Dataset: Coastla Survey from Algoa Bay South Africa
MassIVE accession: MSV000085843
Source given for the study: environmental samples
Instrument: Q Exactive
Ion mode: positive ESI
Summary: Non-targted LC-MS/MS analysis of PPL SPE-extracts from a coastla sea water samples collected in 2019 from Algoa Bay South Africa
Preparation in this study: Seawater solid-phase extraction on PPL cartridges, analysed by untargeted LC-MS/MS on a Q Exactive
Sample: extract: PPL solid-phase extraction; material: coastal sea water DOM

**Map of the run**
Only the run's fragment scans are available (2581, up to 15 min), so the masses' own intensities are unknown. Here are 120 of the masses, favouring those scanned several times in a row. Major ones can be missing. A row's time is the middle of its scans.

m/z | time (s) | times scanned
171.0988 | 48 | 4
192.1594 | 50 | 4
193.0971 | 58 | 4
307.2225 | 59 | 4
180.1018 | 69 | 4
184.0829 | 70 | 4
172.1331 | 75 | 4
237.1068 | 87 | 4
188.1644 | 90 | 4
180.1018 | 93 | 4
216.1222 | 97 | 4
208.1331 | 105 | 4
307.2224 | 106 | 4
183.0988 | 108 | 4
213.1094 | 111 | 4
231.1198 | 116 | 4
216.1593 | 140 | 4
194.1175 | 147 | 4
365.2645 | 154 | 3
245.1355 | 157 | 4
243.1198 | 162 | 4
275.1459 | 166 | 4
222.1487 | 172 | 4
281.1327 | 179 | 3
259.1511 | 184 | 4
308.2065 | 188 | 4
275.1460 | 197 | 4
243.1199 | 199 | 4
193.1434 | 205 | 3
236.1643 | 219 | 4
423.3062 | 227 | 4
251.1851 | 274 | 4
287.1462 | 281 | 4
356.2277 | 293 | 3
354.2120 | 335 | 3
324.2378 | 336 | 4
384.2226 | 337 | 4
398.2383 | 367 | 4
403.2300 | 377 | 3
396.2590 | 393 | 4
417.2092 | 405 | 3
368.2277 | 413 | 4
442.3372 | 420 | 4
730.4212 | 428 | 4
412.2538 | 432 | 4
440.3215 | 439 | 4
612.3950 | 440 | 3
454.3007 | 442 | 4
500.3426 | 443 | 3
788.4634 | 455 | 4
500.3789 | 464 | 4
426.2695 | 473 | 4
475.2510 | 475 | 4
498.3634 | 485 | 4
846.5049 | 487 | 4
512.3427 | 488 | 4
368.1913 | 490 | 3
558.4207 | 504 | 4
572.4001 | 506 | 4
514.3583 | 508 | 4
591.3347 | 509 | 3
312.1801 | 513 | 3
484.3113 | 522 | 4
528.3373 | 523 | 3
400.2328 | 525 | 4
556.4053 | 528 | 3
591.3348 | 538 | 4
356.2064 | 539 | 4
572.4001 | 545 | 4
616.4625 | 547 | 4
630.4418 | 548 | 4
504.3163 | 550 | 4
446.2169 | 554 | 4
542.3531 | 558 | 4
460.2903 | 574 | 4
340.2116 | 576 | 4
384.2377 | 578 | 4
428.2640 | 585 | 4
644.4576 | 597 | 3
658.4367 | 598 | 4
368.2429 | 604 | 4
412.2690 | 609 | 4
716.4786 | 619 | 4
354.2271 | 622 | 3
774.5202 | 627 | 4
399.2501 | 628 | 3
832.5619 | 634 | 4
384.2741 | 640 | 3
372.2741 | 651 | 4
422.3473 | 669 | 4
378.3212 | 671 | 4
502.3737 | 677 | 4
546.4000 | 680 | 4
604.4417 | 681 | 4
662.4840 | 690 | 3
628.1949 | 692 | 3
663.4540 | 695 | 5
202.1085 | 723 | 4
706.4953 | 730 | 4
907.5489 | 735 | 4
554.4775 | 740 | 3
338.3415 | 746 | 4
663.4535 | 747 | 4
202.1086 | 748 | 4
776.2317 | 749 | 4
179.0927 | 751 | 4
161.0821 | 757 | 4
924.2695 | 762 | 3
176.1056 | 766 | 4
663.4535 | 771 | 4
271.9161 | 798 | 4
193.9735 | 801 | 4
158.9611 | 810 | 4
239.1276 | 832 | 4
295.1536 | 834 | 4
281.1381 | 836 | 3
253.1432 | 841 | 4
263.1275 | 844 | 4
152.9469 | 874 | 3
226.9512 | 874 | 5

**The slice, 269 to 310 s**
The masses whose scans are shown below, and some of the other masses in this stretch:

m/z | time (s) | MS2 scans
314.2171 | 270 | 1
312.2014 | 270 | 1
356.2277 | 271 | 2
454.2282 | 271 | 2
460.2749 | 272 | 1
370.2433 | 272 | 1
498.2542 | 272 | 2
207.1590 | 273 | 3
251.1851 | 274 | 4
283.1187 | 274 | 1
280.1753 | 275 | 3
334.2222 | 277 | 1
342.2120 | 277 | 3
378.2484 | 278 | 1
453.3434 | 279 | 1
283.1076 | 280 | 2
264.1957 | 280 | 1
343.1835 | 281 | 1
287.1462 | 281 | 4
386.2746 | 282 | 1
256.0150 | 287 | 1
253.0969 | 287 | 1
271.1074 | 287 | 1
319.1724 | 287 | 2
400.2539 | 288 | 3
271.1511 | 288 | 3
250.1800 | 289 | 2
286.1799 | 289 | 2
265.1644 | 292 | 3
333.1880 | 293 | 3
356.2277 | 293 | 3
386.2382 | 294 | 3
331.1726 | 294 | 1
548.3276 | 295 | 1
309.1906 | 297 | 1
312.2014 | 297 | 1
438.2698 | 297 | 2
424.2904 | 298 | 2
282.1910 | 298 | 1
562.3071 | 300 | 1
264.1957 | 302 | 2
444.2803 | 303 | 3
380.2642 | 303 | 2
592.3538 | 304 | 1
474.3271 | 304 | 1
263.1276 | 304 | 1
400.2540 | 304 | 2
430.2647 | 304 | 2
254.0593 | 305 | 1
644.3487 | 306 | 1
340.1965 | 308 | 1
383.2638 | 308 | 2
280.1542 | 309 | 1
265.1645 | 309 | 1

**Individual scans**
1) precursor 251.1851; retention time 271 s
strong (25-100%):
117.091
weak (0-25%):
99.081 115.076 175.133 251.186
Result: Ion C12H27O5+, likely [M+H]+ of C12H26O5; structure open.
Structure candidates for C12H26O5 [M+H]+, most likely first:
  CC(O)COCC(C)OC(C)COCC(C)O 29%
  Tetrapropylene glycol, CC(O)COC(C)COC(C)COC(C)CO 18%
  CC(O)COC(C)COCC(C)OCC(C)O 17%
  1-[2-[2-(2-hydroxypropoxy)propoxy]propoxy]propan-2-ol, CC(O)COCC(C)OCC(C)OCC(C)O 9%
  3-[3-[3-(3-hydroxypropoxy)propoxy]propoxy]propan-1-ol, OCCCOCCCOCCCOCCCO 9%
  none of these 18%
Peak formulas, by exact mass:
  m/z 99.081 C6H11O+
  m/z 115.076 C6H11O2+
  m/z 117.091 C6H13O2+ (C6H14O3 lost)
  m/z 175.133 C9H19O3+ (C3H8O2 lost)
  m/z 251.186 precursor

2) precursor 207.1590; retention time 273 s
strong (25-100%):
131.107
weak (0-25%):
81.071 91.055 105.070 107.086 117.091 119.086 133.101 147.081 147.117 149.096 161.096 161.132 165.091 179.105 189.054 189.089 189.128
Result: Ion C10H23O4+, likely [M+H]+ of C10H22O4; structure open.
Peak formulas, by exact mass:
  m/z 81.071 C6H9+
  m/z 91.055 C7H7+
  m/z 105.070 C8H9+
  m/z 107.086 C8H11+
  m/z 117.091 C6H13O2+ (C4H10O2 lost)
  m/z 119.086 C9H11+
  m/z 131.107 C7H15O2+ (C3H8O2 lost)

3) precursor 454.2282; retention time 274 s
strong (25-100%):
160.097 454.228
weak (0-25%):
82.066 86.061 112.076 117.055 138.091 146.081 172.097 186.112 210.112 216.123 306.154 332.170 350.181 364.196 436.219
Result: Composition C19H36NO11+; not identified further.
Peak formulas, by exact mass:
  m/z 82.066 C5H8N+
  m/z 86.061 C4H8NO+
  m/z 112.076 C6H10NO+
  m/z 117.055 C5H9O3+
  m/z 138.091 C8H12NO+
  m/z 146.081 C6H12NO3+
  m/z 160.097 C7H14NO3+
  m/z 172.097 C8H14NO3+
  m/z 186.112 C9H16NO3+
  m/z 210.112 C11H16NO3+
  m/z 216.123 C10H18NO4+
  m/z 306.154 C13H24NO7+ (C6H12O4 lost)
  m/z 332.170 C15H26NO7+ (C4H10O4 lost)
  m/z 350.181 C15H28NO8+ (C4H8O3 lost)
  m/z 364.196 C16H30NO8+ (C3H6O3 lost)
  m/z 436.219 C19H34NO10+ (H2O lost)
  m/z 454.228 precursor

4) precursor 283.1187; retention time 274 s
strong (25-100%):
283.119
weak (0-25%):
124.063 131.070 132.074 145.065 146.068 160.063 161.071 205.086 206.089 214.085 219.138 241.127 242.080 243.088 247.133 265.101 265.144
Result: Probably not a sample metabolite as such: calcium adduct ion, CaC11H24O4Na+.

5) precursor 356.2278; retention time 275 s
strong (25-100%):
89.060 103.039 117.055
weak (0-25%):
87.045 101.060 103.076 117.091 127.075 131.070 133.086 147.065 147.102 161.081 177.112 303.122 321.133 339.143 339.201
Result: Ion C15H34NO8+, likely [M+NH4]+ of C15H30O8; structure open.
Structure candidates for C15H30O8 [M+NH4]+, most likely first:
  CCOCCOCCOCCOCCOCCOCC(=O)OC 18%
  COCCOCCOCCOCCOCCOCCC(=O)OC 9%
  CCOC(=O)COCCOCCOCCOCCOCCOC 3%
  none of these 70%
Peak formulas, by exact mass:
  m/z 87.045 C4H7O2+
  m/z 89.060 C4H9O2+
  m/z 101.060 C5H9O2+
  m/z 103.039 C4H7O3+
  m/z 103.076 C5H11O2+
  m/z 117.055 C5H9O3+
  m/z 117.091 C6H13O2+
  m/z 127.075 C7H11O2+
  m/z 131.070 C6H11O3+
  m/z 133.086 C6H13O3+
  m/z 147.065 C6H11O4+
  m/z 147.102 C7H15O3+
  m/z 161.081 C7H13O4+
  m/z 177.112 C8H17O4+ (C7H17NO4 lost)
  m/z 339.201 C15H31O8+ (NH3 lost)

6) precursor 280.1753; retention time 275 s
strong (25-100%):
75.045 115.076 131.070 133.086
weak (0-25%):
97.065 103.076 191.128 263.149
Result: Ion C12H26NO6+, likely [M+NH4]+ of C12H22O6; structure open.
Peak formulas, by exact mass:
  m/z 75.045 C3H7O2+
  m/z 97.065 C6H9O+
  m/z 103.076 C5H11O2+ (C7H15NO4 lost)
  m/z 115.076 C6H11O2+ (C6H15NO4 lost)
  m/z 131.070 C6H11O3+ (C6H15NO3 lost)
  m/z 133.086 C6H13O3+ (C6H13NO3 lost)
  m/z 191.128 C9H19O4+ (C3H7NO2 lost)
  m/z 263.149 C12H23O6+ (NH3 lost)

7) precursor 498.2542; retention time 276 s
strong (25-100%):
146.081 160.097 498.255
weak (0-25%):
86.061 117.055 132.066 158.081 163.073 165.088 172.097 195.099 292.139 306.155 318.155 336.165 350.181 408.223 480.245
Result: Ion C21H40NO12+, likely [M+H]+ of C21H39NO12; structure open.
Peak formulas, by exact mass:
  m/z 86.061 C4H8NO+
  m/z 117.055 C5H9O3+
  m/z 132.066 C5H10NO3+
  m/z 146.081 C6H12NO3+
  m/z 158.081 C7H12NO3+
  m/z 160.097 C7H14NO3+
  m/z 172.097 C8H14NO3+
  m/z 292.139 C12H22NO7+
  m/z 306.155 C13H24NO7+ (C8H16O5 lost)
  m/z 318.155 C14H24NO7+ (C7H16O5 lost)
  m/z 336.165 C14H26NO8+ (C7H14O4 lost)
  m/z 350.181 C15H28NO8+ (C6H12O4 lost)
  m/z 408.223 C18H34NO9+ (C3H6O3 lost)
  m/z 480.245 C21H38NO11+ (H2O lost)
  m/z 498.255 precursor

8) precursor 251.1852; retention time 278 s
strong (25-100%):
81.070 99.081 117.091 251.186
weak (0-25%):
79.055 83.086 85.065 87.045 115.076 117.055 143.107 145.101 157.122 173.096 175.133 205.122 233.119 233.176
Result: Ion C12H27O5+, likely [M+H]+ of C12H26O5; structure open.
Peak formulas, by exact mass:
  m/z 79.055 C6H7+
  m/z 81.070 C6H9+
  m/z 83.086 C6H11+
  m/z 85.065 C5H9O+
  m/z 87.045 C4H7O2+
  m/z 99.081 C6H11O+
  m/z 115.076 C6H11O2+
  m/z 117.055 C5H9O3+
  m/z 117.091 C6H13O2+ (C6H14O3 lost)
  m/z 157.122 C9H17O2+
  m/z 175.133 C9H19O3+ (C3H8O2 lost)
  m/z 251.186 precursor

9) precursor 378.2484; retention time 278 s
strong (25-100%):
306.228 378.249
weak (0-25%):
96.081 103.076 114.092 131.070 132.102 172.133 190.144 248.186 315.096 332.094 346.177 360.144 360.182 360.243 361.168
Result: Ranked ion formulas (unconfirmed): C18H36NO7+, score 0.82. If C18H36NO7+: fragment formulas: 306.228 C15H32NO5+, 248.186 C12H26NO4+, 190.144 C9H20NO3+, 172.133 C9H18NO2+, 131.070 C6H11O3+, 103.076 C5H11O2+.

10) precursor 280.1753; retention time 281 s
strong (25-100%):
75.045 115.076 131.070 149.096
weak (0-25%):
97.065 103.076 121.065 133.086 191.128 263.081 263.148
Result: Ion C12H26NO6+, likely [M+NH4]+ of C12H22O6; structure open.
Peak formulas, by exact mass:
  m/z 75.045 C3H7O2+
  m/z 97.065 C6H9O+
  m/z 103.076 C5H11O2+ (C7H15NO4 lost)
  m/z 115.076 C6H11O2+ (C6H15NO4 lost)
  m/z 121.065 C8H9O+
  m/z 131.070 C6H11O3+ (C6H15NO3 lost)
  m/z 133.086 C6H13O3+ (C6H13NO3 lost)
  m/z 149.096 C10H13O+
  m/z 191.128 C9H19O4+ (C3H7NO2 lost)
  m/z 263.148 C12H23O6+ (NH3 lost)

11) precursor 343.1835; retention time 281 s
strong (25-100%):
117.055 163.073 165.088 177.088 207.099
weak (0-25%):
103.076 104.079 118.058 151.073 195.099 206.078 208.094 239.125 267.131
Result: Small ions: 117.055 C5H9O3+, 103.076 C5H11O2+.

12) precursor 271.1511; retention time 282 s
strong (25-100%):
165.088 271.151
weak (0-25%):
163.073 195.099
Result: Composition C10H19N6O3+; not identified further. Another ion of the same compound would help confirm this.
Peak formulas, by exact mass:
  m/z 165.088 C6H9N6+ (C4H10O3 lost)
  m/z 195.099 C7H11N6O+ (C3H8O2 lost)
  m/z 271.151 precursor

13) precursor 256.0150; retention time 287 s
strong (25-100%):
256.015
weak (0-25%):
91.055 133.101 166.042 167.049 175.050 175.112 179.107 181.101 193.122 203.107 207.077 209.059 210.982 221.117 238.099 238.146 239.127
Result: No confident match or formula.

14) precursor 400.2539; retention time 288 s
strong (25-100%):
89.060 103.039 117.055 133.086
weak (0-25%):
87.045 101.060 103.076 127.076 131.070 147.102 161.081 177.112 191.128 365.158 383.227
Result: Ion C17H38NO9+, likely [M+NH4]+ of C17H34O9; structure open.
Structure candidates for C17H34O9 [M+NH4]+, most likely first:
  CCOCCOCCOCCOCCOCCOCCOCC(=O)OC 39%
  CCOC(=O)CCOCCOCCOCCOCCOCCOCCO 14%
  none of these 47%
Peak formulas, by exact mass:
  m/z 87.045 C4H7O2+
  m/z 89.060 C4H9O2+
  m/z 101.060 C5H9O2+
  m/z 103.039 C4H7O3+
  m/z 103.076 C5H11O2+
  m/z 117.055 C5H9O3+
  m/z 127.076 C7H11O2+
  m/z 131.070 C6H11O3+
  m/z 133.086 C6H13O3+
  m/z 147.102 C7H15O3+
  m/z 161.081 C7H13O4+
  m/z 177.112 C8H17O4+
  m/z 191.128 C9H19O4+
  m/z 383.227 C17H35O9+ (NH3 lost)

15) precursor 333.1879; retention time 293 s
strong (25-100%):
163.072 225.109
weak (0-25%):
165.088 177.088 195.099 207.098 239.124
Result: Ion C12H25N6O5+, likely [M+H]+ of C12H24N6O5; structure open.
Structure candidates for C12H24N6O5 [M+H]+, most likely first:
  COCN(COC)c1nc(NCO)nc(N(COC)COC)n1 47%
  COCNc1nc(N(CO)COC)nc(N(COC)COC)n1 30%
  none of these 23%
Peak formulas, by exact mass:
  m/z 195.099 C6H15N2O5+ (C6H10N4 lost)
  m/z 207.098 C7H15N2O5+ (C5H10N4 lost)
  m/z 239.124 C9H15N6O2+

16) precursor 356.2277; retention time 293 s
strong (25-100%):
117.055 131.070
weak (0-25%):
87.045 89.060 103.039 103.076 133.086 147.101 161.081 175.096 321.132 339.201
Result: Ion C15H34NO8+, likely [M+NH4]+ of C15H30O8; structure open.
Structure candidates for C15H30O8 [M+NH4]+, most likely first:
  COCCOCCOCCOCCOCCOCCC(=O)OC 11%
  CCOC(=O)COCCOCCOCCOCCOCCOC 3%
  none of these 86%
Peak formulas, by exact mass:
  m/z 87.045 C4H7O2+
  m/z 89.060 C4H9O2+
  m/z 103.039 C4H7O3+
  m/z 103.076 C5H11O2+
  m/z 117.055 C5H9O3+
  m/z 131.070 C6H11O3+
  m/z 133.086 C6H13O3+
  m/z 147.101 C7H15O3+
  m/z 161.081 C7H13O4+
  m/z 175.096 C8H15O4+
  m/z 339.201 C15H31O8+ (NH3 lost)

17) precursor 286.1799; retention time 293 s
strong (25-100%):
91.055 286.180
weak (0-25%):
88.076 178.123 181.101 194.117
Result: Ion C18H24NO2+, likely [M+H]+ of C18H23NO2; structure open.
Structure candidates for C18H23NO2 [M+H]+, most likely first:
  2-[benzyl(2-phenylmethoxyethyl)amino]ethanol, OCCN(CCOCc1ccccc1)Cc1ccccc1 18%
  none of these 82%
Peak formulas, by exact mass:
  m/z 88.076 C4H10NO+ (C14H14O lost)
  m/z 91.055 C7H7+ (C11H17NO2 lost)
  m/z 178.123 C11H16NO+ (C7H8O lost)
  m/z 181.101 C14H13+ (C4H11NO2 lost)
  m/z 194.117 C11H16NO2+ (C7H8 lost)
  m/z 286.180 precursor

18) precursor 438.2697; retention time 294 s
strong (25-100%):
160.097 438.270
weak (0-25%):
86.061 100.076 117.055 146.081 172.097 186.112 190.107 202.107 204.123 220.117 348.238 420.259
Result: The ion is best explained as C20H40NO9+.
Peak formulas, by exact mass:
  m/z 86.061 C4H8NO+
  m/z 100.076 C5H10NO+
  m/z 117.055 C5H9O3+
  m/z 146.081 C6H12NO3+
  m/z 160.097 C7H14NO3+
  m/z 172.097 C8H14NO3+
  m/z 186.112 C9H16NO3+
  m/z 190.107 C8H16NO4+
  m/z 202.107 C9H16NO4+
  m/z 204.123 C9H18NO4+
  m/z 220.117 C9H18NO5+
  m/z 348.238 C17H34NO6+ (C3H6O3 lost)
  m/z 420.259 C20H38NO8+ (H2O lost)
  m/z 438.270 precursor

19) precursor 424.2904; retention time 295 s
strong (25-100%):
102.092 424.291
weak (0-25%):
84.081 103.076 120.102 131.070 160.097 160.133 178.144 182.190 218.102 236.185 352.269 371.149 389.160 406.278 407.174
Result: Formula only (level 4): ion C20H42NO8+; adduct uncertain.
Peak formulas, by exact mass:
  m/z 84.081 C5H10N+
  m/z 102.092 C5H12NO+
  m/z 103.076 C5H11O2+
  m/z 120.102 C5H14NO2+
  m/z 131.070 C6H11O3+
  m/z 160.097 C7H14NO3+
  m/z 160.133 C8H18NO2+
  m/z 178.144 C8H20NO3+
  m/z 182.190 C12H24N+
  m/z 218.102 C9H16NO5+
  m/z 236.185 C11H26NO4+ (C9H16O4 lost)
  m/z 352.269 C17H38NO6+ (C3H4O2 lost)
  m/z 424.291 precursor

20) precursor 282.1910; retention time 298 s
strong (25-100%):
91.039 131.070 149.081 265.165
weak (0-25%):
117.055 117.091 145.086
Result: Ion C12H28NO6+, likely [M+NH4]+ of C12H24O6; structure open.
Peak formulas, by exact mass:
  m/z 91.039 C3H7O3+ (C9H21NO3 lost)
  m/z 117.055 C5H9O3+
  m/z 117.091 C6H13O2+ (C6H15NO4 lost)
  m/z 131.070 C6H11O3+
  m/z 145.086 C7H13O3+
  m/z 149.081 C6H13O4+ (C6H15NO2 lost)
  m/z 265.165 C12H25O6+ (NH3 lost)

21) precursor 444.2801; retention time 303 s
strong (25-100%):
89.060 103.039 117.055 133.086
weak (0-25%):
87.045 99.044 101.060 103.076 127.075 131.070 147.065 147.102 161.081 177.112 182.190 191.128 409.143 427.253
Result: Ion C19H42NO10+, likely [M+NH4]+ of C19H38O10; structure open.
Peak formulas, by exact mass:
  m/z 87.045 C4H7O2+
  m/z 89.060 C4H9O2+
  m/z 99.044 C5H7O2+
  m/z 101.060 C5H9O2+
  m/z 103.039 C4H7O3+
  m/z 103.076 C5H11O2+
  m/z 117.055 C5H9O3+
  m/z 127.075 C7H11O2+
  m/z 131.070 C6H11O3+
  m/z 133.086 C6H13O3+
  m/z 147.065 C6H11O4+
  m/z 147.102 C7H15O3+
  m/z 161.081 C7H13O4+
  m/z 177.112 C8H17O4+
  m/z 182.190 C12H24N+
  m/z 191.128 C9H19O4+
  m/z 427.253 C19H39O10+ (NH3 lost)

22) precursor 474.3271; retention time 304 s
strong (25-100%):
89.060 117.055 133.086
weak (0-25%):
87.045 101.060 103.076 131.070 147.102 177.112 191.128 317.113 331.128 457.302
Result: Ion C21H48NO10+, likely [M+NH4]+ of C21H44O10; structure open.
Structure candidates for C21H44O10 [M+NH4]+, most likely first:
  CCOCCOCCOCCOCCOCCOCCOCCOCCOCCOC 12%
  none of these 88%
Peak formulas, by exact mass:
  m/z 87.045 C4H7O2+
  m/z 89.060 C4H9O2+
  m/z 101.060 C5H9O2+
  m/z 103.076 C5H11O2+
  m/z 117.055 C5H9O3+
  m/z 131.070 C6H11O3+
  m/z 133.086 C6H13O3+
  m/z 147.102 C7H15O3+
  m/z 177.112 C8H17O4+
  m/z 191.128 C9H19O4+
  m/z 457.302 C21H45O10+ (NH3 lost)

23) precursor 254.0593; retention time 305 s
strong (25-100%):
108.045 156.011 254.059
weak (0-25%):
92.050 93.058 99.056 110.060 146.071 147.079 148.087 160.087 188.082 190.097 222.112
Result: Ion C10H12N3O3S+, likely [M+H]+ of C10H11N3O3S; structure open. Class: Benzene and substituted derivatives.
Peak formulas, by exact mass:
  m/z 92.050 C6H6N+ (C4H6N2O3S lost)
  m/z 93.058 C6H7N+•
  m/z 99.056 C4H7N2O+ (C6H5NO2S lost)
  m/z 108.045 C6H6NO+ (C4H6N2O2S lost)
  m/z 110.060 C6H8NO+ (C4H4N2O2S lost)
  m/z 146.071 C8H8N3+ (C2H4O3S lost)
  m/z 147.079 C8H9N3+•
  m/z 148.087 C8H10N3+ (C2H2O3S lost)
  m/z 156.011 C6H6NO2S+ (C4H6N2O lost)
  m/z 160.087 C9H10N3+ (CH2O3S lost)
  m/z 188.082 C10H10N3O+ (H2O2S lost)
  m/z 190.097 C10H12N3O+ (O2S lost)
  m/z 254.059 precursor

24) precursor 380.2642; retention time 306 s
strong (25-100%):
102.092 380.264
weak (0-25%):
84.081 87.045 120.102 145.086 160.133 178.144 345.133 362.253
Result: Tentative composition C18H38NO7+.
Peak formulas, by exact mass:
  m/z 84.081 C5H10N+
  m/z 87.045 C4H7O2+
  m/z 102.092 C5H12NO+
  m/z 120.102 C5H14NO2+
  m/z 145.086 C7H13O3+
  m/z 160.133 C8H18NO2+
  m/z 178.144 C8H20NO3+
  m/z 362.253 C18H36NO6+ (H2O lost)
  m/z 380.264 precursor

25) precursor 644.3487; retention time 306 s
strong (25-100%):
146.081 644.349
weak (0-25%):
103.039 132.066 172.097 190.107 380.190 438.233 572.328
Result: Ranked ion formulas (unconfirmed): C28H54NO15+, score 0.80. If C28H54NO15+: peaks explained: 572.328 C25H50NO13+, 438.233 C19H36NO10+, 190.107 C8H16NO4+, 172.097 C8H14NO3+, 103.039 C4H7O3+.

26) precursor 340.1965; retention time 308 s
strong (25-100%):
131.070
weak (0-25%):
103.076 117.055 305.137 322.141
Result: Ion C14H30NO8+, likely [M+NH4]+ of C14H26O8; structure open.
Peak formulas, by exact mass:
  m/z 103.076 C5H11O2+
  m/z 117.055 C5H9O3+
  m/z 131.070 C6H11O3+

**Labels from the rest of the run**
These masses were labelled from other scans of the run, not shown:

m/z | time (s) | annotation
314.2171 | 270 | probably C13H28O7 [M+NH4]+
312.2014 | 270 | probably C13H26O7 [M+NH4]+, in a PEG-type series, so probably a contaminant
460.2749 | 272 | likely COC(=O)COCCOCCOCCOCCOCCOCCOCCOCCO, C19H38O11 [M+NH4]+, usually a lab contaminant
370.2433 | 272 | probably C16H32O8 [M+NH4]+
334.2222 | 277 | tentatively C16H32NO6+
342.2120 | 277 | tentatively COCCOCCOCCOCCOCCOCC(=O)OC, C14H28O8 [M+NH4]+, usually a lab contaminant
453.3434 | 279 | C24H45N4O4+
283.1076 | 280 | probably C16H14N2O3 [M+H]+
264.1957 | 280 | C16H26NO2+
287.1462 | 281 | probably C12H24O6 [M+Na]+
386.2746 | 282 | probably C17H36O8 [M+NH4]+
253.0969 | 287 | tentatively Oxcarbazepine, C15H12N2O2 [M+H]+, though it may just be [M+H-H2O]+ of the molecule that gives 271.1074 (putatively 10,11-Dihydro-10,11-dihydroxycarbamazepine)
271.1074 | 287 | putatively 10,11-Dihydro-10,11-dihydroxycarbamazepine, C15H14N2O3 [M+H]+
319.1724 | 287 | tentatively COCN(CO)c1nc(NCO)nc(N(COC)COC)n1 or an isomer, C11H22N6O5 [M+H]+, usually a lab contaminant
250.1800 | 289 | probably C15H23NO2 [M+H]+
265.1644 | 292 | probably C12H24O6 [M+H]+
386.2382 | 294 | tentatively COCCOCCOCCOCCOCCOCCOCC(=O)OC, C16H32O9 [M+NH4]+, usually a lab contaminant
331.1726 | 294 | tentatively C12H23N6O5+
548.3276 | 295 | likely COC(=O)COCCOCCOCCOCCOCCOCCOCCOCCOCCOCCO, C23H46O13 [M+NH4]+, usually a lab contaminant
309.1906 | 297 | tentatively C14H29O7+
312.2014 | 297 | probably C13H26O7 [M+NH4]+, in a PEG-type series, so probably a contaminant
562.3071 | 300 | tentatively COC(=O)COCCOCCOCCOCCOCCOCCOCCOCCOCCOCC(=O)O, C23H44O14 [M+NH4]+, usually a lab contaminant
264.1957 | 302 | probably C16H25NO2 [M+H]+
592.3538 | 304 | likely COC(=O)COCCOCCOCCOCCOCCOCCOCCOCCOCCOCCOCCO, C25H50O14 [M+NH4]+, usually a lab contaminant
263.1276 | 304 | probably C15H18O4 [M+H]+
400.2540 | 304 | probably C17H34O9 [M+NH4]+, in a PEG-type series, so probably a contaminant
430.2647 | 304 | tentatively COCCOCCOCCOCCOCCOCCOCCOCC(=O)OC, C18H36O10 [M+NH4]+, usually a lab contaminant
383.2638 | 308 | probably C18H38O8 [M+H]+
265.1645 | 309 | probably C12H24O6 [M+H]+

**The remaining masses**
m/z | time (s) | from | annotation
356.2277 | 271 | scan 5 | probably C15H30O8 [M+NH4]+, in a PEG-type series, so probably a contaminant
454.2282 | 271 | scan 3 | C19H36NO11+
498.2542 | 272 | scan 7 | probably C21H39NO12 [M+H]+
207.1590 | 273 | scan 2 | probably C10H22O4 [M+H]+
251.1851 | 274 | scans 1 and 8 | probably C12H26O5 [M+H]+
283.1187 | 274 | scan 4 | probably a calcium adduct ion
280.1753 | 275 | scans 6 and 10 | probably C12H22O6 [M+NH4]+
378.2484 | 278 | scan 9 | not assigned
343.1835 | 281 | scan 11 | not assigned
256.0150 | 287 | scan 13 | not assigned
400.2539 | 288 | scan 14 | probably C17H34O9 [M+NH4]+, in a PEG-type series, so probably a contaminant
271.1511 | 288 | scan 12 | probably C10H19N6O3+
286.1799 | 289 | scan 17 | probably C18H23NO2 [M+H]+
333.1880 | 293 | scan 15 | probably C12H24N6O5 [M+H]+
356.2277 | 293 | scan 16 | probably C15H30O8 [M+NH4]+, in a PEG-type series, so probably a contaminant
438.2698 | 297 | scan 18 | C20H40NO9+
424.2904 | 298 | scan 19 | C20H42NO8+
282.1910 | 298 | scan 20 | probably C12H24O6 [M+NH4]+, in a PEG-type series, so probably a contaminant
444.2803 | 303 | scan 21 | probably C19H38O10 [M+NH4]+, in a PEG-type series, so probably a contaminant
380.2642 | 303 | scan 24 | tentatively C18H38NO7+
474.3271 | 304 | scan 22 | probably C21H44O10 [M+NH4]+
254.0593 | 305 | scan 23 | probably C10H11N3O3S [M+H]+
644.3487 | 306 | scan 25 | not assigned
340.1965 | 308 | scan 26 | probably C14H26O8 [M+NH4]+, in a PEG-type series, so probably a contaminant
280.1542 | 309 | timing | probably [M+NH4]+ of the molecule that gives 263.1276 (C15H18O4)

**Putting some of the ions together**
- At 304 s, 2 masses probably come from one molecule, C15H18O4: 263.1276 [M+H]+ and 280.1542 [M+NH4]+.